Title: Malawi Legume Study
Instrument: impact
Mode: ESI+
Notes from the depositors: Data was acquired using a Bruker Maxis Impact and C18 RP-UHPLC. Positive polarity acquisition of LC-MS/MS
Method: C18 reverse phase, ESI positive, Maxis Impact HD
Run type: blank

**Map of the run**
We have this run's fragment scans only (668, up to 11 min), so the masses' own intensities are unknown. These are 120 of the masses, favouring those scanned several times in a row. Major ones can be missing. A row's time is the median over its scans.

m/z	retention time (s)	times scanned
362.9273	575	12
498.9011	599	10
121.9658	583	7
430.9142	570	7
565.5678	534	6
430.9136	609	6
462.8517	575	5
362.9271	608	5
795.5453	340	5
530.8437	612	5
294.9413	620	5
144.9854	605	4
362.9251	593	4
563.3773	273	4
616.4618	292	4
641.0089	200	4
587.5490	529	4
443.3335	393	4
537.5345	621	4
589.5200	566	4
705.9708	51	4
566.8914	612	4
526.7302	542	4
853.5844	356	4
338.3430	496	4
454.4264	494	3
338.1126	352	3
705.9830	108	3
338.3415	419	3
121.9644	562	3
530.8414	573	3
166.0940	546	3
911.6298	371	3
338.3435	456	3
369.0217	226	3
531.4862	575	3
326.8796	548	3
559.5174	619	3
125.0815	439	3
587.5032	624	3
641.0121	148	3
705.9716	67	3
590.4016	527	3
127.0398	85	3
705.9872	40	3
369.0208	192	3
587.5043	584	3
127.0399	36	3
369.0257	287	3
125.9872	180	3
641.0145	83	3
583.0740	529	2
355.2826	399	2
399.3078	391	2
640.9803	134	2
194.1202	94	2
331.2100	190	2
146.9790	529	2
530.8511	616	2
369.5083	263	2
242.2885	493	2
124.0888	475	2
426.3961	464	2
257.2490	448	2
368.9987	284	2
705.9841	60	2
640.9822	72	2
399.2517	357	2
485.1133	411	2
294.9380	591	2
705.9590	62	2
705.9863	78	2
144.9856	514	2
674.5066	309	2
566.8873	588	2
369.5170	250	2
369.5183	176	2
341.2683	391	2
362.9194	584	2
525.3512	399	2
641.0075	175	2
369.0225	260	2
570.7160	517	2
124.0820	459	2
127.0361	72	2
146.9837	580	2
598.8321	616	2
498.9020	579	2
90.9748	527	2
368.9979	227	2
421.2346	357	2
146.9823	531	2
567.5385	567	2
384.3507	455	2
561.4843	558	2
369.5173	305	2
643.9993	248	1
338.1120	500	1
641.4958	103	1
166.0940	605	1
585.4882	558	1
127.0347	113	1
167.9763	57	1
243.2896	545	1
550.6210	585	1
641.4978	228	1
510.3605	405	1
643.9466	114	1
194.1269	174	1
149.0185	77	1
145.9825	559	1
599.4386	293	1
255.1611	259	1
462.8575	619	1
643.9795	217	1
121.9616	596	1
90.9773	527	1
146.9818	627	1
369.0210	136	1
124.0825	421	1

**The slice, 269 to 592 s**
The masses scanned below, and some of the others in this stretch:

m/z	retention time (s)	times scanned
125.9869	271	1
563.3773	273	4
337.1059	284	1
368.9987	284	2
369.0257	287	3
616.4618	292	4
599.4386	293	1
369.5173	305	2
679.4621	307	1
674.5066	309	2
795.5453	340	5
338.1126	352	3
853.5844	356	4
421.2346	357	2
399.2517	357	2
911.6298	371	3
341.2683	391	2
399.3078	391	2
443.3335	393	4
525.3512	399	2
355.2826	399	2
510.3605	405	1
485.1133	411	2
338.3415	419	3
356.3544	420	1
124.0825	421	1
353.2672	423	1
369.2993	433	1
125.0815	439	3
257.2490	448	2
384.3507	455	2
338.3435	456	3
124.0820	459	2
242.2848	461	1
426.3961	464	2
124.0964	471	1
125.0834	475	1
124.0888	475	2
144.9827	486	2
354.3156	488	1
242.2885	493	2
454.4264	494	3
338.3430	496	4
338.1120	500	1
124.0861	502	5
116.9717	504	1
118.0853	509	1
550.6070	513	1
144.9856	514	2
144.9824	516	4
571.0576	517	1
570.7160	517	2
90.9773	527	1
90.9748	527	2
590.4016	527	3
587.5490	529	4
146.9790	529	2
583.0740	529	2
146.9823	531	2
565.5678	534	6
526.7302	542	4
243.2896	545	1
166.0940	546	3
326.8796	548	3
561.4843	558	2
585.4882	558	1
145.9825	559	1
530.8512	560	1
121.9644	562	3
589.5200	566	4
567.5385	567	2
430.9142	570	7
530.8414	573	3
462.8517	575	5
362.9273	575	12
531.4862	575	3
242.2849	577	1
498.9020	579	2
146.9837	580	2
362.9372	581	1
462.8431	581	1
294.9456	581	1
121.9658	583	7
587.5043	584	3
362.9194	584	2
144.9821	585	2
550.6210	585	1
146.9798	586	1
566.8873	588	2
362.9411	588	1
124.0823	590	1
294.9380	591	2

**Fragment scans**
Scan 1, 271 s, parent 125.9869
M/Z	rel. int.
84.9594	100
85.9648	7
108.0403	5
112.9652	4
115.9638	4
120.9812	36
Reads as calcium adduct ion (CaC3H4NO2+). Estimated probability 0.65.

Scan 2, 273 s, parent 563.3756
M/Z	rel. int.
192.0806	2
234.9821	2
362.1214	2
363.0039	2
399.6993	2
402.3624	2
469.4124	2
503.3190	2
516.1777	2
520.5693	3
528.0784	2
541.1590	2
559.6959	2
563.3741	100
Ion formula C27H56NaO10+; adduct and structure open. This ion alone may not settle the call.

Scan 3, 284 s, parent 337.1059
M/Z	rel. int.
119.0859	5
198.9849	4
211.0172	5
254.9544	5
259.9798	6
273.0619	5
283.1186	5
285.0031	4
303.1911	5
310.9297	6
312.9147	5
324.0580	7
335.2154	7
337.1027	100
Ion formula probably C18H18NaO5+. This ion alone may not settle the call.

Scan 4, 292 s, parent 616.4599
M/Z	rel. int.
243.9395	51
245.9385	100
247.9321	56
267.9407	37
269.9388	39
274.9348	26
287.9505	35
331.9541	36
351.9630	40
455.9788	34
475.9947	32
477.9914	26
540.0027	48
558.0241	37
Ion formula probably C30H66NO11+. This scan alone may not settle the call. Much of the strong signal is not assigned to this ion.

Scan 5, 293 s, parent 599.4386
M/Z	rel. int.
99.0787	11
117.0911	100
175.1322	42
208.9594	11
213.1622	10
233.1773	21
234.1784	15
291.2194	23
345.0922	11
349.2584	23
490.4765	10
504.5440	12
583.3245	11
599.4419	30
Tentatively PPG (10), CC(O)COC(C)COC(C)COC(C)COC(C)COC(C)COC(C)COC(C)COC(C)COC(C)CO (C30H62O11, [M+H]+). Estimated probability 0.52.
Possible structures for C30H62O11 [M+H]+ (probability): PPG (10), CC(O)COC(C)COC(C)COC(C)COC(C)COC(C)COC(C)COC(C)COC(C)COC(C)CO: 52%; CC(O)COC(C)COC(C)COC(C)COC(C)COCC(C)OCC(C)OCC(C)OCC(C)OCC(C)O: 19%; not listed: 29%
Assigned peaks: 117.0911 = C6H13O2+; 175.1322 = C9H19O3+; 213.1622 = C16H21+; 349.2584 = C18H37O6+; 599.4419 = C30H63O11+ precursor

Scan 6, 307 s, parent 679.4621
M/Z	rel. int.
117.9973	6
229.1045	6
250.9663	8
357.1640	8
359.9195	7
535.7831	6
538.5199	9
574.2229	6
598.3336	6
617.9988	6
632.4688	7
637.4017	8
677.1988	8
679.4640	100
Ion formula probably C33H68NaO12+. This ion alone may not settle the call.

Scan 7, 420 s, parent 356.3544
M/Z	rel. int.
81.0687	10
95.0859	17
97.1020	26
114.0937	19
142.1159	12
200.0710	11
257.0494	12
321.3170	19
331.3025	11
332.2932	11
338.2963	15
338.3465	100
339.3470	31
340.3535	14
Ion formula probably C22H46NO2+.

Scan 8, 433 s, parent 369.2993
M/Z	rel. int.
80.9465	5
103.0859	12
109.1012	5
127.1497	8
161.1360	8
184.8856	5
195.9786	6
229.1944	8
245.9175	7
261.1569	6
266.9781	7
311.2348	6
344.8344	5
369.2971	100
Ion formula probably C22H41O4+. This scan alone may not settle the call.

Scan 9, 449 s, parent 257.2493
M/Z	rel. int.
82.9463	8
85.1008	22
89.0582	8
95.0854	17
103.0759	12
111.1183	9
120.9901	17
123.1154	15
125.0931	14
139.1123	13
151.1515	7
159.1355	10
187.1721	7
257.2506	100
No formula scored well. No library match.

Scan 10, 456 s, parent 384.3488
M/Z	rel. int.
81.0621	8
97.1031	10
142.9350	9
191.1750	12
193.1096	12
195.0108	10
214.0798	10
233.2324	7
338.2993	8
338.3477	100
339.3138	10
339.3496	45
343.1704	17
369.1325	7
Ion formula C23H46NO3+; adduct and structure open. This scan alone may not settle the call.

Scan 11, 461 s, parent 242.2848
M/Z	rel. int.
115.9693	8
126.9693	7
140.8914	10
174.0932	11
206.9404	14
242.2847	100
Ion formula C16H36N+; adduct and structure open.

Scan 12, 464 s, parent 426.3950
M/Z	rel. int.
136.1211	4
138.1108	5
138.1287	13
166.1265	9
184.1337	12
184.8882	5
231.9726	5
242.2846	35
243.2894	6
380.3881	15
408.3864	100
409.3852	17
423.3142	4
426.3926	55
Ion formula C26H52NO3+; adduct and structure open. This scan alone may not settle the call. Estimated probability 0.97.
Assigned peaks: 138.1287 = C9H16N+; 184.1337 = C10H18NO2+; 242.2846 = C16H36N+; 380.3881 = C25H50NO+ (loss of CH2O2); 408.3864 = C26H50NO2+ (loss of H2O); 426.3926 = C26H52NO3+ precursor

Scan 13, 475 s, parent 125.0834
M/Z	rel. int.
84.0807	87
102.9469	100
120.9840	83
Ion formula probably C5H9N4+. This scan alone may not settle the call.

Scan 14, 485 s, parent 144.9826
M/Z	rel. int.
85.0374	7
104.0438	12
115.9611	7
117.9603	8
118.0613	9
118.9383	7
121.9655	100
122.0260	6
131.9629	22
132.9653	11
Reads as iron adduct ion (FeC3H7NO2+). Estimated probability 0.95.

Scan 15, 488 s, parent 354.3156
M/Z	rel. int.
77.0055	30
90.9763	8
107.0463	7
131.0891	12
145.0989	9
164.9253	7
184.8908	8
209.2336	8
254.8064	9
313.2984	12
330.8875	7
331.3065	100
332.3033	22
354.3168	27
No formula scored well. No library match.

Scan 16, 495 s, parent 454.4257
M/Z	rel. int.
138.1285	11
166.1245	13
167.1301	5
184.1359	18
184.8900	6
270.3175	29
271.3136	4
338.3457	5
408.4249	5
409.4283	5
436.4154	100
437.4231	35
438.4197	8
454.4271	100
Tentatively 10-(octadecylamino)-10-oxodecanoic acid, CCCCCCCCCCCCCCCCCCNC(=O)CCCCCCCCC(=O)O or a related isomer (C28H55NO3, [M+H]+). Estimated probability 0.64.
Assigned peaks: 138.1285 = C9H16N+; 270.3175 = C18H40N+; 436.4154 = C28H54NO2+ (loss of H2O); 454.4271 = C28H56NO3+ precursor

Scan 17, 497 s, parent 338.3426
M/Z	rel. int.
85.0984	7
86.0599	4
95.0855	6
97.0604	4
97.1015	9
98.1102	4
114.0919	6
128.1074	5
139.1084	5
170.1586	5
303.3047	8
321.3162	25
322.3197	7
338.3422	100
Likely the lipid FA 22:1 amide (C22H43NO, [M+H]+). Estimated probability 0.90.
Assigned peaks: 86.0599 = C4H8NO+; 95.0855 = C7H11+; 97.1015 = C7H13+; 114.0919 = C6H12NO+; 128.1074 = C7H14NO+; 303.3047 = C22H39+ (loss of H2O + NH3); 321.3162 = C22H41O+ (loss of NH3); 338.3422 = C22H44NO+ precursor

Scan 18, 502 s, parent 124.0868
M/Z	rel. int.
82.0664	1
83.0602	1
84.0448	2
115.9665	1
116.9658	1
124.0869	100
Ion formula C6H10N3+; adduct and structure open.

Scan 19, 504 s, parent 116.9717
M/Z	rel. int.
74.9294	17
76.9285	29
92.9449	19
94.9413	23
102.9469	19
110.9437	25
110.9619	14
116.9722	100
Likely inorganic or metal-containing ion. Estimated probability 0.80.

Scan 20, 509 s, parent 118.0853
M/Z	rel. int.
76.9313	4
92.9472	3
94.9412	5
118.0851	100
Ion formula probably C5H12NO2+.

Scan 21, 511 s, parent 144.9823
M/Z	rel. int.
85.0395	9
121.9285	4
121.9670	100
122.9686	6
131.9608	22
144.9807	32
Likely inorganic or metal-containing ion. Estimated probability 0.80.

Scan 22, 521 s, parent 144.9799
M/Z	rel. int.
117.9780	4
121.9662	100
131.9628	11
Likely inorganic or metal-containing ion. Estimated probability 0.80.

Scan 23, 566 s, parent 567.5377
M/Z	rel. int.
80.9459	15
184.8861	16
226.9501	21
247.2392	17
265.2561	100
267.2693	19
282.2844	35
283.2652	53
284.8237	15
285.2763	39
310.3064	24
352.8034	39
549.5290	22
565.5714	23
Ion formula probably C36H71O4+. Much of the strong signal is not assigned to this ion.

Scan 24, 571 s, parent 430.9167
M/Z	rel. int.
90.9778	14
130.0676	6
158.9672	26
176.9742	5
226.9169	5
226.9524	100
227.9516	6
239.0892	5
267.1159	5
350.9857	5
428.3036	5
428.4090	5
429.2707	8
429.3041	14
Likely salt cluster ion. Estimated probability 0.80.

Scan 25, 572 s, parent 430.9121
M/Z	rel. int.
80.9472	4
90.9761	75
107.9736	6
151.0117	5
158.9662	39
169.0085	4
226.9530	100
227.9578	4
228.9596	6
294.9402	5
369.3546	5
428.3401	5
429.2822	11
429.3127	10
Likely salt cluster ion. Estimated probability 0.80.

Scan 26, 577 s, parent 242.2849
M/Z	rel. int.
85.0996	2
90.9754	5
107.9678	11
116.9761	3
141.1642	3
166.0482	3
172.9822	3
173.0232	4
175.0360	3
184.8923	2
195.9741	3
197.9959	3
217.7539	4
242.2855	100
Ion formula probably C16H36N+.

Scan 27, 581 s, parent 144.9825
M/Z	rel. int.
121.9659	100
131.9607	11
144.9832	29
Likely inorganic or metal-containing ion. Estimated probability 0.80.

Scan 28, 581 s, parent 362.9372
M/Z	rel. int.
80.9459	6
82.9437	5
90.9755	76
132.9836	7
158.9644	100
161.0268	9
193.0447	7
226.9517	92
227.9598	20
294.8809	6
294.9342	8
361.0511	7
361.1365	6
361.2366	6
Likely inorganic or metal-containing ion. Estimated probability 0.80.

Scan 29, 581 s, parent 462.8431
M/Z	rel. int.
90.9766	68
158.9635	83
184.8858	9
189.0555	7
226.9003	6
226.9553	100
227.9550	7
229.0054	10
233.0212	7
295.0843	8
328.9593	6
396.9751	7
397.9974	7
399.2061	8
Likely inorganic or metal-containing ion. Estimated probability 0.80.

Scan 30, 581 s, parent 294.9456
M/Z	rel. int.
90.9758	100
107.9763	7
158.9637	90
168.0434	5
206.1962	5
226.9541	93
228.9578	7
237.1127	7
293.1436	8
Likely inorganic or metal-containing ion. Estimated probability 0.80.

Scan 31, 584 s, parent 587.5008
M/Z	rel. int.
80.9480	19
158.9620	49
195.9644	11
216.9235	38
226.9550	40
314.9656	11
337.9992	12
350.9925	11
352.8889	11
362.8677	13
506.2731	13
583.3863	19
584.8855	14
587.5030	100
Ion formula probably C38H67O4+. This scan alone may not settle the call.

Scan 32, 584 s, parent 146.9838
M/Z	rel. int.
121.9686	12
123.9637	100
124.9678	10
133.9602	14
Likely inorganic or metal-containing ion. Estimated probability 0.80.

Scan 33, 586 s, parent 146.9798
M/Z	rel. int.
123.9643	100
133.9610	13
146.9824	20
Likely inorganic or metal-containing ion. Estimated probability 0.80.

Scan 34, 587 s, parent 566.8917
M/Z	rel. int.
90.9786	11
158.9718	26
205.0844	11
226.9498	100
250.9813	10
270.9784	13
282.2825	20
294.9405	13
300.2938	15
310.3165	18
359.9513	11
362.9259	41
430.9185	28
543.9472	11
Likely salt cluster ion. This scan alone may not settle the call. Estimated probability 0.64.

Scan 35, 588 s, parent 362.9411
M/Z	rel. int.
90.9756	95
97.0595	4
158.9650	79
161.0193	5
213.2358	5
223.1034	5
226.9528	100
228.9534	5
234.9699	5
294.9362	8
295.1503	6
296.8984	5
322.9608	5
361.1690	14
Likely inorganic or metal-containing ion. Estimated probability 0.80.

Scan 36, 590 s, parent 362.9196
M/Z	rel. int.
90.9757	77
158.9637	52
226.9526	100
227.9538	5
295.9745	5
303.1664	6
Likely inorganic or metal-containing ion. Estimated probability 0.80.

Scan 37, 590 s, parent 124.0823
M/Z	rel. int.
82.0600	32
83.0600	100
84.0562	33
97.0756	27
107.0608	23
No formula scored well. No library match.

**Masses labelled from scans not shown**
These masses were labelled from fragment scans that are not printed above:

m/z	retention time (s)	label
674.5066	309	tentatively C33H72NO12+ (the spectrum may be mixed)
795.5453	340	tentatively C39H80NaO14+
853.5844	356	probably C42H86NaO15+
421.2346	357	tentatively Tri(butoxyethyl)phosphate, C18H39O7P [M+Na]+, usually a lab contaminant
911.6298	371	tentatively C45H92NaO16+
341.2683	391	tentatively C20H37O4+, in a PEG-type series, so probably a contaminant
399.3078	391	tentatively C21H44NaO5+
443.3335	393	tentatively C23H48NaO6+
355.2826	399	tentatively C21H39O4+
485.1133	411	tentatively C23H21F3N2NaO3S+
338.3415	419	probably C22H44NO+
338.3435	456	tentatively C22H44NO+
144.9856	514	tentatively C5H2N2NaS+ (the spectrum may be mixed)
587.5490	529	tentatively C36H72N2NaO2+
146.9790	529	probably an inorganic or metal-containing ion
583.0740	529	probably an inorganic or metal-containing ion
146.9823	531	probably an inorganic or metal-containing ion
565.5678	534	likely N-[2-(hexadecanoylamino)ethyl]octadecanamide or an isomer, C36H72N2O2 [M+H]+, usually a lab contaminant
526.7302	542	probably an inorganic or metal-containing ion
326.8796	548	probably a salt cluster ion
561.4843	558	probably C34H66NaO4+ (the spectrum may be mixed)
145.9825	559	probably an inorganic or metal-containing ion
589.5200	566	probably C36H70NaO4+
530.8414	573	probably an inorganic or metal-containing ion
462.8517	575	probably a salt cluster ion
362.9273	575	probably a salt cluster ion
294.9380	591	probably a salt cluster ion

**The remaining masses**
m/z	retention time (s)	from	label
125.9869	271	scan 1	probably a calcium adduct ion
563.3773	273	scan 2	probably C27H56NaO10+
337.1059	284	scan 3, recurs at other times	tentatively C18H18NaO5+ (perhaps background, or a peak's tail)
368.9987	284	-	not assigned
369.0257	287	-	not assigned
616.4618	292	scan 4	tentatively C30H66NO11+ (the spectrum may be mixed)
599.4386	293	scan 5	tentatively PPG (10), C30H62O11 [M+H]+, usually a lab contaminant
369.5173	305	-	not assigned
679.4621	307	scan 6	tentatively C33H68NaO12+
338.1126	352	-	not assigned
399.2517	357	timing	probably [M+H]+ of the molecule that gives 421.2346 (tentatively Tri(butoxyethyl)phosphate), usually a lab contaminant
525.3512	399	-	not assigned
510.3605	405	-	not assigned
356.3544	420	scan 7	tentatively C22H46NO2+
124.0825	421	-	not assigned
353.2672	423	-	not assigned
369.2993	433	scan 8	tentatively C22H41O4+
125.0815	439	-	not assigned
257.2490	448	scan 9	not assigned
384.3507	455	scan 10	probably C23H46NO3+
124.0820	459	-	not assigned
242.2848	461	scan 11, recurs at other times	probably C16H36N+ (perhaps background, or a peak's tail)
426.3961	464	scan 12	probably C26H52NO3+
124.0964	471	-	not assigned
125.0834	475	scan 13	tentatively C5H9N4+
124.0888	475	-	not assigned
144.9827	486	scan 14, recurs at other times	probably an iron adduct ion (perhaps background, or a peak's tail)
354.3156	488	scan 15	not assigned
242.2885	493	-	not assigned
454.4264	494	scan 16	tentatively 10-(octadecylamino)-10-oxodecanoic acid or an isomer, C28H55NO3 [M+H]+, usually a lab contaminant
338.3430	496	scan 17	likely FA 22:1 amide, C22H43NO [M+H]+, usually a lab contaminant
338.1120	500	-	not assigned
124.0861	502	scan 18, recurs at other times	probably C6H10N3+ (perhaps background, or a peak's tail)
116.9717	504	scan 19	probably an inorganic or metal-containing ion
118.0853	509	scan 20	tentatively C5H12NO2+
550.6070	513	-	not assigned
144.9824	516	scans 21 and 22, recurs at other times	probably an inorganic or metal-containing ion (perhaps background, or a peak's tail)
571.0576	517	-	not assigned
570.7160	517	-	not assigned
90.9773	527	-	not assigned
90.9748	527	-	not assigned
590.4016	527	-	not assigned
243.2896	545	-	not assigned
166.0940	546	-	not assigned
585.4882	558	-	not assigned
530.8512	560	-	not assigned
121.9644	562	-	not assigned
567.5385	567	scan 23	tentatively C36H71O4+ (the spectrum may be mixed)
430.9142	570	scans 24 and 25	probably a salt cluster ion
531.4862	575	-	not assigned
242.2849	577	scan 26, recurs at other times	tentatively C16H36N+ (perhaps background, or a peak's tail)
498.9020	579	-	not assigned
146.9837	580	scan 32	probably an inorganic or metal-containing ion
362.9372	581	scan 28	probably an inorganic or metal-containing ion
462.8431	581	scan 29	probably an inorganic or metal-containing ion
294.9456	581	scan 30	probably an inorganic or metal-containing ion
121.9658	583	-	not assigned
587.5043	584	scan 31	tentatively C38H67O4+
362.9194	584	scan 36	probably an inorganic or metal-containing ion
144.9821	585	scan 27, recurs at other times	probably an inorganic or metal-containing ion (perhaps background, or a peak's tail)
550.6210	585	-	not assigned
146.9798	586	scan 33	probably an inorganic or metal-containing ion
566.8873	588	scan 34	probably a salt cluster ion
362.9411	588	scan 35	probably an inorganic or metal-containing ion
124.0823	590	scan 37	not assigned

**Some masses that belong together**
- At 357 s, 2 masses probably come from one molecule, tentatively Tri(butoxyethyl)phosphate (C18H39O7P), usually a lab contaminant: 421.2346 [M+Na]+ and 399.2517 [M+H]+.